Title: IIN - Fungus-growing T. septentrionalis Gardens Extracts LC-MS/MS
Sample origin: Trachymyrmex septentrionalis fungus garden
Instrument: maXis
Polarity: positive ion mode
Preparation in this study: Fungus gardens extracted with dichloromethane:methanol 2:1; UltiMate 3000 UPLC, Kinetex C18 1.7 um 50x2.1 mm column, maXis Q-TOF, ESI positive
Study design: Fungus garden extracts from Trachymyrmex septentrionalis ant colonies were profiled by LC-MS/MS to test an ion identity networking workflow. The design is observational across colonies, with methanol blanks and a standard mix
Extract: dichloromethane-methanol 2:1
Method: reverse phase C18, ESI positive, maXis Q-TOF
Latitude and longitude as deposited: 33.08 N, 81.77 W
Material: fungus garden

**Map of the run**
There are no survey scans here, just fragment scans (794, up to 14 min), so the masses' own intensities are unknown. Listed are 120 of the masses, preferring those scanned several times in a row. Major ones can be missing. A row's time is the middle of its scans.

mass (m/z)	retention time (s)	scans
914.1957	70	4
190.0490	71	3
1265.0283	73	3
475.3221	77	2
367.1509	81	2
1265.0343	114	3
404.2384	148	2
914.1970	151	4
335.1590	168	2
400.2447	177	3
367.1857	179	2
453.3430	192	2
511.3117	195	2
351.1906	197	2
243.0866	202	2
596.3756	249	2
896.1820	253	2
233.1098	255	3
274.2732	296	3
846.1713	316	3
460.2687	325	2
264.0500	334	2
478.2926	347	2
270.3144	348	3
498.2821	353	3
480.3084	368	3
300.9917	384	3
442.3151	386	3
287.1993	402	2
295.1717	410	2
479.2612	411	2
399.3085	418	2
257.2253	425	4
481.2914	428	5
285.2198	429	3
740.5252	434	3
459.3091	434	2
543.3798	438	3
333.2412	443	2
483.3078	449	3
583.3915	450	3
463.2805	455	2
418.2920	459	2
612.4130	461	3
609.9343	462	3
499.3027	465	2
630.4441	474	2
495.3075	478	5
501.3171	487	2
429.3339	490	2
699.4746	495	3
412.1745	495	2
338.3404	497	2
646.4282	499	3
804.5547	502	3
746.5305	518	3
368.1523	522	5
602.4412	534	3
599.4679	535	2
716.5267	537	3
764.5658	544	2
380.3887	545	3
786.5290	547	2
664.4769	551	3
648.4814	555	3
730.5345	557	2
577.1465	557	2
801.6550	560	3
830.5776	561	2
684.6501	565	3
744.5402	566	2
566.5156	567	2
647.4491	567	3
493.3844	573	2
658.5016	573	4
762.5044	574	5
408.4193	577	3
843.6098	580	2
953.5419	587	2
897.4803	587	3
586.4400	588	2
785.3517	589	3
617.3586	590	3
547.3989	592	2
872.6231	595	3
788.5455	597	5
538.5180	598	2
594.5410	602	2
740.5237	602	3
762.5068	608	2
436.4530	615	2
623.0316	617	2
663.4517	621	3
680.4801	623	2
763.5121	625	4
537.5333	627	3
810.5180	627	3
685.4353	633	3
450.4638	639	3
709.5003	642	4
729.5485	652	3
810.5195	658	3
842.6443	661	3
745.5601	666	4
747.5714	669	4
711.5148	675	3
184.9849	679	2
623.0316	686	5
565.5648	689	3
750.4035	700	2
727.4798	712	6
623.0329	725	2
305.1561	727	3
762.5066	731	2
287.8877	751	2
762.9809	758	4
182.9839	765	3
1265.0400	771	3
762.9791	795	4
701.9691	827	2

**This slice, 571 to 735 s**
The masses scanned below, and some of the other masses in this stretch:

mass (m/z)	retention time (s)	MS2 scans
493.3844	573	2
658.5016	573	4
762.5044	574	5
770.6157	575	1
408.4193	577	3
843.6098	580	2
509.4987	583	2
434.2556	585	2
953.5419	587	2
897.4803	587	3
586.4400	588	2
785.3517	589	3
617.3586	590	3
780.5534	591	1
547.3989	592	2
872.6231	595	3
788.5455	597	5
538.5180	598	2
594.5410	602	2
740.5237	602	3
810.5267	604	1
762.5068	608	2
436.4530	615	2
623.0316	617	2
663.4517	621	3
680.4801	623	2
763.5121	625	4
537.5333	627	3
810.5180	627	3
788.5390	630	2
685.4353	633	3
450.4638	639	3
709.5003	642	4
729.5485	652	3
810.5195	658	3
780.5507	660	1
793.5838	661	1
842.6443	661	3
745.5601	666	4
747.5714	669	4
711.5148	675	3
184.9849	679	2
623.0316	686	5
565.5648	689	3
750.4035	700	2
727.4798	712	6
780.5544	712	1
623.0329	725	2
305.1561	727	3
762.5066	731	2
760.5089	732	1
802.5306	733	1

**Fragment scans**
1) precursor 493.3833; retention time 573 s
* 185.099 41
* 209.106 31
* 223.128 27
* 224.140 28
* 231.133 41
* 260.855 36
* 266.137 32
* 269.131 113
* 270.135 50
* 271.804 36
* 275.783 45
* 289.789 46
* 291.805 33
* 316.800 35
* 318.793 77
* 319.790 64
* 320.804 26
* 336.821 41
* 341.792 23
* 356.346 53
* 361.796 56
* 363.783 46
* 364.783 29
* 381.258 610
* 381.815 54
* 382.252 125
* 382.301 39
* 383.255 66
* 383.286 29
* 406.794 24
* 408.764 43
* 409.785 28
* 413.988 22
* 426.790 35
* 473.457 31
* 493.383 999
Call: Likely formula C28H54O5 ([M+Na]+, ion C28H54NaO5+). A better scan would help confirm this. Confidence 0.77.
Candidates for C28H54O5 [M+Na]+, with the chance of each: 2-ethylhexyl 6-[6-(2-ethylhexoxy)-6-oxohexoxy]hexanoate, CCCCC(CC)COC(=O)CCCCCOCCCCCC(=O)OCC(CC)CCCC, p=17%; none of these, p=83%
Annotated peaks: 223.128: C11H20NaO3+; 381.258: C20H38NaO5+; 493.383: C28H54NaO5+ precursor

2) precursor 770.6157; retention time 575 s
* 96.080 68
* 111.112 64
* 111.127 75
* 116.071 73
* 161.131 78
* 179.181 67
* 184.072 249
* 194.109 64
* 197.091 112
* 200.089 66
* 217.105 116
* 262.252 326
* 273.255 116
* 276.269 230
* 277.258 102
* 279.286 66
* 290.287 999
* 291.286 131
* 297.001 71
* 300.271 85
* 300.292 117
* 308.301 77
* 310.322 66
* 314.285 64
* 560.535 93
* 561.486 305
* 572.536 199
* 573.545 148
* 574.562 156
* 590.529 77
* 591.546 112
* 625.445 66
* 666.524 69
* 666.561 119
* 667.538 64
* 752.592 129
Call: Tentative composition C44H84NO9+.

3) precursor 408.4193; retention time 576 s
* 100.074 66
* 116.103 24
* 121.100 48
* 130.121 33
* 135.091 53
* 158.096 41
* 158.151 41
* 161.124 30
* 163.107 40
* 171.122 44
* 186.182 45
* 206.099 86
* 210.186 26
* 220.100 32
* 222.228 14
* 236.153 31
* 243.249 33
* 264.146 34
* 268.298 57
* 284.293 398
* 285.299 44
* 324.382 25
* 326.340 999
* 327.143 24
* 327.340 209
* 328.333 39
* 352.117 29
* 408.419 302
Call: Likely formula C27H53NO ([M+H]+, ion C27H54NO+). Confidence 0.92.
Annotated peaks: 121.100: C9H13+; 268.298: C18H38N+; 284.293: C18H38NO+; 326.340: C21H44NO+ loss of C6H10; 408.419: C27H54NO+ precursor

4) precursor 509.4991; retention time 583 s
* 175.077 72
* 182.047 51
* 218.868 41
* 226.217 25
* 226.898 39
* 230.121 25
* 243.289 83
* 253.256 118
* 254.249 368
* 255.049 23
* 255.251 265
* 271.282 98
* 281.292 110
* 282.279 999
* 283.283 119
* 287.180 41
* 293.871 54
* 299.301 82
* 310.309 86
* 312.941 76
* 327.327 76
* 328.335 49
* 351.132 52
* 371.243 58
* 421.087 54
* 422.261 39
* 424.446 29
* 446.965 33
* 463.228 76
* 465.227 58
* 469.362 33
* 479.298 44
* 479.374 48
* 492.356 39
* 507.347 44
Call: Likely formula C32H64N2O2 ([M+H]+, ion C32H65N2O2+). A better scan would help confirm this. Confidence 0.81.
Candidates for C32H64N2O2 [M+H]+, with the chance of each: N-[2-(tetradecanoylamino)ethyl]hexadecanamide, CCCCCCCCCCCCCCCC(=O)NCCNC(=O)CCCCCCCCCCCCC, p=41%; none of these, p=59%
Annotated peaks: 254.249: C16H32NO+; 282.279: C18H36NO+; 310.309: C20H40NO+; 327.327: C21H43O2+

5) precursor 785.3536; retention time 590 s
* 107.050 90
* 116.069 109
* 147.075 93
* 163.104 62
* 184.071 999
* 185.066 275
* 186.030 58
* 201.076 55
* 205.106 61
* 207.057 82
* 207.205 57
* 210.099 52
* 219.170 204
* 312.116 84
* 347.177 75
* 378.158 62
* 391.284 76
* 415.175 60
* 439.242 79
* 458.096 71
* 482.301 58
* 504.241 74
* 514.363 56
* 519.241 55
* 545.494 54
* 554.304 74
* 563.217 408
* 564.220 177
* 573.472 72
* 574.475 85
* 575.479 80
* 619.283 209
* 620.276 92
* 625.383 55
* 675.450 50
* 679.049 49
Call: Small ions: 147.075 C5H11N2O3+, 116.069 C5H10NO2+, 107.050 C7H7O+. No formula scored well. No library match.

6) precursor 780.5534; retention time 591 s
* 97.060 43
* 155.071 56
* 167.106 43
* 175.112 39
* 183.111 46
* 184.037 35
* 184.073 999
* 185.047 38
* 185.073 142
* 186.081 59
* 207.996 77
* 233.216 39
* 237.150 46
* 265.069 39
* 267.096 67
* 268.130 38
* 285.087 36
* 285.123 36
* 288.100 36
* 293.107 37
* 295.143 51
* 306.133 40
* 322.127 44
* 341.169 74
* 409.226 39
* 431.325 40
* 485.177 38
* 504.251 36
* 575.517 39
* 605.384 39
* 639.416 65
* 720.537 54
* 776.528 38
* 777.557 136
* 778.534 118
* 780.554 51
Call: Fragments are those of a phosphatidylcholine. Mass fits PC 36:5, C44H78NO8P, as [M+H]+. Only the total of carbons and double bonds is known.
Annotated peaks: 155.071: C8H11O3+; 167.106: C10H15O2+; 184.073: C5H15NO4P+; 237.150: C14H21O3+; 780.554: C44H79NO8P+ precursor

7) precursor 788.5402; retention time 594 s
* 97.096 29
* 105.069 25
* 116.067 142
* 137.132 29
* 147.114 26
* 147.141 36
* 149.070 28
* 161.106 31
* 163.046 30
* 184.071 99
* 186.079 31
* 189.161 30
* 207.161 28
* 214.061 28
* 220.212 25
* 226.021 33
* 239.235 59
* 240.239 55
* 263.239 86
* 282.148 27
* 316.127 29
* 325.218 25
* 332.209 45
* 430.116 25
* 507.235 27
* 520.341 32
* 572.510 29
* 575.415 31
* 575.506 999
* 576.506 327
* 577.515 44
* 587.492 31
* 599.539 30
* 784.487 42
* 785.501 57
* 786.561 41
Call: Likely the lipid PS 36:2 (C42H78NO10P, [M+H]+). Confidence 0.89.
Annotated peaks: 263.239: C18H31O+; 332.209: C16H30NO6+; 577.515: C37H69O4+

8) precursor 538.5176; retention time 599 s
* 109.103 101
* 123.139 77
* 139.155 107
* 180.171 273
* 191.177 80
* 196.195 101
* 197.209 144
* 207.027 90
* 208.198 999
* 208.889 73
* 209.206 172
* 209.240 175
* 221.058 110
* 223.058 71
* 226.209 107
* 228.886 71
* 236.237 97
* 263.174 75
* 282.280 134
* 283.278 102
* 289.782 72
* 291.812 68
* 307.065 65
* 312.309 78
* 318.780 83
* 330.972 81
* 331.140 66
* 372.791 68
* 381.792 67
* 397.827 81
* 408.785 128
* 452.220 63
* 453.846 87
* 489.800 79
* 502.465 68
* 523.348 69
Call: Tentative composition C34H68NO3+. Much of the strong signal is not assigned to this ion.

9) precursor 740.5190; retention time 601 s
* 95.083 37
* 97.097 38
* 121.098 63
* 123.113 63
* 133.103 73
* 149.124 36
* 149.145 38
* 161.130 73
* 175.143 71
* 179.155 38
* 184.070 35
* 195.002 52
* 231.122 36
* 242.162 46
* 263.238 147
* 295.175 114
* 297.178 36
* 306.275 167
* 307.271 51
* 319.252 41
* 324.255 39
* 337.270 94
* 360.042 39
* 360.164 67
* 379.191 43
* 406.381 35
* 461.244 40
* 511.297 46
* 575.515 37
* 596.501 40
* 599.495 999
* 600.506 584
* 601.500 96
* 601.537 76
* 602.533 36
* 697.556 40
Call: Likely formula C41H74NO8P ([M+H]+, ion C41H75NO8P+). Confidence 0.97.
Annotated peaks: 263.238: C18H31O+; 600.506: C35H71NO4P+

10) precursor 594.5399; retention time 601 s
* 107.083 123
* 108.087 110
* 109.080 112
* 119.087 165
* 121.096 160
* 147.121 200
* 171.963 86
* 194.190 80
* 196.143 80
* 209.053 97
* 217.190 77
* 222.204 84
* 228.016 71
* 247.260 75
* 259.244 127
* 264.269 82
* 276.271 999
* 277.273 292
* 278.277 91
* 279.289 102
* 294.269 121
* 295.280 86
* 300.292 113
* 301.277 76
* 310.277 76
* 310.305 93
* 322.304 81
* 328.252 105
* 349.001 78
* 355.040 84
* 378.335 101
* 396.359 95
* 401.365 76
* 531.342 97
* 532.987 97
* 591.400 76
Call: Tentative composition C37H72NO4+. A better scan would help confirm this.

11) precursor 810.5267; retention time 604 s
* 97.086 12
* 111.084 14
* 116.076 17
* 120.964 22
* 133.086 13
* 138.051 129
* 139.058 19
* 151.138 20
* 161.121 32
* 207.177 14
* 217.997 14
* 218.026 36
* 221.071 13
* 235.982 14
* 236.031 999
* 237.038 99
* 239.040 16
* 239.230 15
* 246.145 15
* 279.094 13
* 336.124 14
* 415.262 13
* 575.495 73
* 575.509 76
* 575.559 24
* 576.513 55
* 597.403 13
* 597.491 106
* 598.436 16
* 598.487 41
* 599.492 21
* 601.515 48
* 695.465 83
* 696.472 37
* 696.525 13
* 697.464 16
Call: Likely formula C42H78NO10P ([M+Na]+, ion C42H78NNaO10P+). Confidence 0.89.
Annotated peaks: 138.051: C5H9NNaO2+; 597.491: C39H65O4+

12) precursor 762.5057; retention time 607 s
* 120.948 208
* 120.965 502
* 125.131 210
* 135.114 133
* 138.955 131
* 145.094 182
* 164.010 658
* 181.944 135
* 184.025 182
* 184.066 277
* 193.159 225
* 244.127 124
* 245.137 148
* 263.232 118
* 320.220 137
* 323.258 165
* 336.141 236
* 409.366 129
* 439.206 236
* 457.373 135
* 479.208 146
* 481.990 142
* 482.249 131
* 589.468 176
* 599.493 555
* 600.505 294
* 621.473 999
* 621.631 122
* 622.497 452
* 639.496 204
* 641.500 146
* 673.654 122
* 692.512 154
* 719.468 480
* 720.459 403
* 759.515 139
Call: Tentative composition C41H74NNaO8P+.

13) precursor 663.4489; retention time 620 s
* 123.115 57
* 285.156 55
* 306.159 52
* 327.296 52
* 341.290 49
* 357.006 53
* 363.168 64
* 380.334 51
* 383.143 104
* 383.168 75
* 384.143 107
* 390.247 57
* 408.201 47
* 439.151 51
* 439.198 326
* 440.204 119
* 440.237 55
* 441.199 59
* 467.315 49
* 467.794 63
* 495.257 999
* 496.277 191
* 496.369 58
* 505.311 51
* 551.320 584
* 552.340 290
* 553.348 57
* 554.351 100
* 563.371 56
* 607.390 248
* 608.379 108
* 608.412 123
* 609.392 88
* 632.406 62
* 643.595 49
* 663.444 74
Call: The ion is C42H64O4P+. A better scan would help confirm this. Much of the strong signal is not assigned to this ion.

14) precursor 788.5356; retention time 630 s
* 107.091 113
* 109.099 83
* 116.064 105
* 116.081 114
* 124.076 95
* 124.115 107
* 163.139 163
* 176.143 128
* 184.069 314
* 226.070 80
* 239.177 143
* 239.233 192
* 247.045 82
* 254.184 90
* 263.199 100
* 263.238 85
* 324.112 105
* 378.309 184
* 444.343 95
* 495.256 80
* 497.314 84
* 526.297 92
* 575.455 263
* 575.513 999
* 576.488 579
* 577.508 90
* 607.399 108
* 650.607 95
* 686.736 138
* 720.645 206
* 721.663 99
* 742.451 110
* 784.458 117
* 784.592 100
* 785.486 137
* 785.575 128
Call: Tentatively the lipid PS 36:2 (C42H78NO10P, [M+H]+). A better scan would help confirm this. Confidence 0.68.
Annotated peaks: 124.076: C7H10NO+; 176.143: C12H18N+; 226.070: C10H12NO5+; 239.177: C11H28O3P+; 263.199: C17H27O2+; 263.238: C18H31O+; 607.399: C31H60O9P+

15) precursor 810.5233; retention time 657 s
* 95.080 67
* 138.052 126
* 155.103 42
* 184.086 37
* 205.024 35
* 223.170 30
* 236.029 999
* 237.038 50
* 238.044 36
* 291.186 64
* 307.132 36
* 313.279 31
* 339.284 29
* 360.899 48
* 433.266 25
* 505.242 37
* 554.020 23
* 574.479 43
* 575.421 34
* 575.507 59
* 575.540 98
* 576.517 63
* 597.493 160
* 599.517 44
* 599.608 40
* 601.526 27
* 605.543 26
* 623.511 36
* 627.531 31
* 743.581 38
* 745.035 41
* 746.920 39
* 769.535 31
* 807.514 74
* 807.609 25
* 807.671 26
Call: Likely formula C42H78NO10P ([M+Na]+, ion C42H78NNaO10P+). Confidence 0.89.
Annotated peaks: 138.052: C5H9NNaO2+; 236.029: C5H12NNaO6P+

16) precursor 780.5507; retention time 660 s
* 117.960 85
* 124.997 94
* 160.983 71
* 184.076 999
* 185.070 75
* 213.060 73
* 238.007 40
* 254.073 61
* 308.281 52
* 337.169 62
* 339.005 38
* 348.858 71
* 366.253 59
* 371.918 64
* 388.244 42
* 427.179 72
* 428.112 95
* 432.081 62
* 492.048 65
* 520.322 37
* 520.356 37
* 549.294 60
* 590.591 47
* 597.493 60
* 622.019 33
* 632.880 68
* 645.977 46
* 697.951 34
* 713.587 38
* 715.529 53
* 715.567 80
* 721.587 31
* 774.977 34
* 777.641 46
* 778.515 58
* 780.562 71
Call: Likely the lipid PC 36:5 (C44H78NO8P, [M+H]+). Confidence 0.75.
Annotated peaks: 184.076: C12H10NO+; 388.244: C16H39NO7P+; 715.529: C40H76O8P+ loss of C4H3N; 780.562: C44H79NO8P+ precursor

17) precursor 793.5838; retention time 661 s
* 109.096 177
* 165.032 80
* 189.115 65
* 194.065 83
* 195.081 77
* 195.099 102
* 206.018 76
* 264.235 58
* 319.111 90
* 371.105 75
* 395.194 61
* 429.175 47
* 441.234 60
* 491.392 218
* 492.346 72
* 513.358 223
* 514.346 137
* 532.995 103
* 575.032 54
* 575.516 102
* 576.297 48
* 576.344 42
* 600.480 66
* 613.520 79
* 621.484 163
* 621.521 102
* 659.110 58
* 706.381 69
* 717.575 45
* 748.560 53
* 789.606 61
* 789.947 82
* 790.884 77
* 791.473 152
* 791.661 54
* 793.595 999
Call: Neutral losses: CH3NO to 748.560, C6H12O6 to 613.520. No formula scored well. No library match.

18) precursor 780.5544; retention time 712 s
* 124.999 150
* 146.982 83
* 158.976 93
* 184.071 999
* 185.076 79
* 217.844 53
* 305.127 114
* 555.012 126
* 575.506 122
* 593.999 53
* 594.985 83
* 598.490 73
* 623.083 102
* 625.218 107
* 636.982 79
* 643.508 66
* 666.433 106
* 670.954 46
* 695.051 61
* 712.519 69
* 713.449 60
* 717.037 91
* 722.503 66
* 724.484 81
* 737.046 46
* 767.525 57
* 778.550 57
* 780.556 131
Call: Likely the lipid PC 36:5 (C44H78NO8P, [M+H]+). Confidence 0.75.
Annotated peaks: 124.999: C2H6O4P+

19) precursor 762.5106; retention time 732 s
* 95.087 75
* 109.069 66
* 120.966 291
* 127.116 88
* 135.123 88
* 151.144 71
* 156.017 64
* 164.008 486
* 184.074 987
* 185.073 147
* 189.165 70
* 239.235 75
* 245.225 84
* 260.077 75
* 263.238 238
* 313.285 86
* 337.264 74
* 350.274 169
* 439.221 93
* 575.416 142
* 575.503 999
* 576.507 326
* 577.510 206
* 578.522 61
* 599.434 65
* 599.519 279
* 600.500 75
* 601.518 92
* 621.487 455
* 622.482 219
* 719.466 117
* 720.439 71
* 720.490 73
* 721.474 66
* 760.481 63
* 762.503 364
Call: Tentative composition C41H74NNaO8P+. Confidence 0.59.
Annotated peaks: 164.008: C2H8NNaO4P+; 189.165: C14H21+; 239.235: C16H31O+; 263.238: C18H31O+; 575.416: C33H61NaO4P+; 719.466: C39H69NaO8P+ loss of C2H5N; 720.490: C39H72NNaO7P+ loss of C2H2O; 762.503: C41H74NNaO8P+ precursor

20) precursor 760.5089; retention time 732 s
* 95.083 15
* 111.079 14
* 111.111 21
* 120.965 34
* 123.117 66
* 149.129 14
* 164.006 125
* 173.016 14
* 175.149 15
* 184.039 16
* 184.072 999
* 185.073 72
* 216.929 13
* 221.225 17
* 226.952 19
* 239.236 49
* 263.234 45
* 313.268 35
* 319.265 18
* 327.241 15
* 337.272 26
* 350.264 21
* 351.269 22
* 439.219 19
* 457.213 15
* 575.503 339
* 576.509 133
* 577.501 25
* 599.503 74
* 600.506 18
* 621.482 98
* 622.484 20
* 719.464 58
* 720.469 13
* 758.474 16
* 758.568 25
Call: Level 3: PS 34:2 | C40H74NO10P | [M+H]+. Only the total of carbons and double bonds is known.
Annotated peaks: 123.117: C9H15+; 239.236: C16H31O+; 575.503: C37H67O4+; 599.503: C39H67O4+; 621.482: C34H70O7P+

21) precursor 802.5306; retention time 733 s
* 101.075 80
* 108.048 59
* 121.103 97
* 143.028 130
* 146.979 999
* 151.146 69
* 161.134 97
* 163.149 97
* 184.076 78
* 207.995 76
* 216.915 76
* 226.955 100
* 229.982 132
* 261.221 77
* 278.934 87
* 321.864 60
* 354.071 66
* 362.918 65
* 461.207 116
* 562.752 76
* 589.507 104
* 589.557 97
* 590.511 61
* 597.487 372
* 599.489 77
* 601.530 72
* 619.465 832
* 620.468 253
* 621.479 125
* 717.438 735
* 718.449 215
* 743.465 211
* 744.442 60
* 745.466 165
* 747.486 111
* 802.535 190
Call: Tentative composition C46H77NO8P+. A better scan would help confirm this. Confidence 0.74.
Annotated peaks: 161.134: C12H17+; 163.149: C12H19+; 184.076: C12H10NO+; 261.221: C18H29O+; 354.071: C15H17NO7P+; 461.207: C25H34O6P+; 589.557: C39H73O3+; 718.449: C40H65NO8P+ loss of C6H12; 743.465: C43H68O8P+ loss of C3H9N; 802.535: C46H77NO8P+ precursor

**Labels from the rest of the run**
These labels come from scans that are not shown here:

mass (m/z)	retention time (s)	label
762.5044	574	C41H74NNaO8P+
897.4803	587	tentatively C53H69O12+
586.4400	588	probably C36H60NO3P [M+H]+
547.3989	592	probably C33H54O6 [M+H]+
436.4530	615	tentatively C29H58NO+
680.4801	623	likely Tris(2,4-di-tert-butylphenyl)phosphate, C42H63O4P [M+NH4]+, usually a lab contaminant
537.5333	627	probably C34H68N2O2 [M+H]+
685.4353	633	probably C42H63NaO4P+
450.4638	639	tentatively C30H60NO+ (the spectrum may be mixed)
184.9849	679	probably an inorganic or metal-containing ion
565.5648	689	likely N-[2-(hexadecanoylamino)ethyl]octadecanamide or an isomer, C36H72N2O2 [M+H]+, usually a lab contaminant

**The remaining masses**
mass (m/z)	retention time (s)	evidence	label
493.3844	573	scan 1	probably C28H54O5 [M+Na]+
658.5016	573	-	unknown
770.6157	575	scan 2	tentatively C44H84NO9+
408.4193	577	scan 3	probably C27H53NO [M+H]+
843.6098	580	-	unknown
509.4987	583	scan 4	probably C32H64N2O2 [M+H]+
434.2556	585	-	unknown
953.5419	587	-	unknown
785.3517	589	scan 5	unknown
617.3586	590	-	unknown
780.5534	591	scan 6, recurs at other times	PC 36:5, C44H78NO8P [M+H]+ (perhaps background, or a peak's tail)
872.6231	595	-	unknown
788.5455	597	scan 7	likely PS 36:2, C42H78NO10P [M+H]+
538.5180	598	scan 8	tentatively C34H68NO3+ (the spectrum may be mixed)
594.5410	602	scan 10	tentatively C37H72NO4+
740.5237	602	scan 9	probably C41H74NO8P [M+H]+
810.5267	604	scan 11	probably C42H78NO10P [M+Na]+
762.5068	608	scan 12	tentatively C41H74NNaO8P+
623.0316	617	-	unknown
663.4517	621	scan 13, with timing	probably [M+H]+ of the molecule that gives 680.4801 (likely Tris(2,4-di-tert-butylphenyl)phosphate), usually a lab contaminant
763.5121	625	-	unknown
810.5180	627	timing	probably [M+Na]+ of the molecule that gives 788.5390 (tentatively PS 36:2)
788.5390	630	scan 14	tentatively PS 36:2, C42H78NO10P [M+H]+
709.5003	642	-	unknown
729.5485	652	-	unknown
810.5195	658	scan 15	probably C42H78NO10P [M+Na]+
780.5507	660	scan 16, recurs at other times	likely PC 36:5, C44H78NO8P [M+H]+ (perhaps background, or a peak's tail)
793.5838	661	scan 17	unknown
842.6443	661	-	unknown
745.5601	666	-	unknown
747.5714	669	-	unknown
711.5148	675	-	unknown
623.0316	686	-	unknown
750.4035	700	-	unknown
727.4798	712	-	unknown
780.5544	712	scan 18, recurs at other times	likely PC 36:5, C44H78NO8P [M+H]+ (perhaps background, or a peak's tail)
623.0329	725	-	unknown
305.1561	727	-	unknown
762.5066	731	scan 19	tentatively C41H74NNaO8P+
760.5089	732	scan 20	PS 34:2, C40H74NO10P [M+H]+
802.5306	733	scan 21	tentatively C46H77NO8P+

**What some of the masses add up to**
- At 623 s, 2 masses probably come from one molecule, likely Tris(2,4-di-tert-butylphenyl)phosphate (C42H63O4P), usually a lab contaminant: 680.4801 [M+NH4]+ and 663.4517 [M+H]+.
- At 630 s, 2 masses probably come from one molecule, tentatively PS 36:2 (C42H78NO10P): 788.5390 [M+H]+ and 810.5180 [M+Na]+.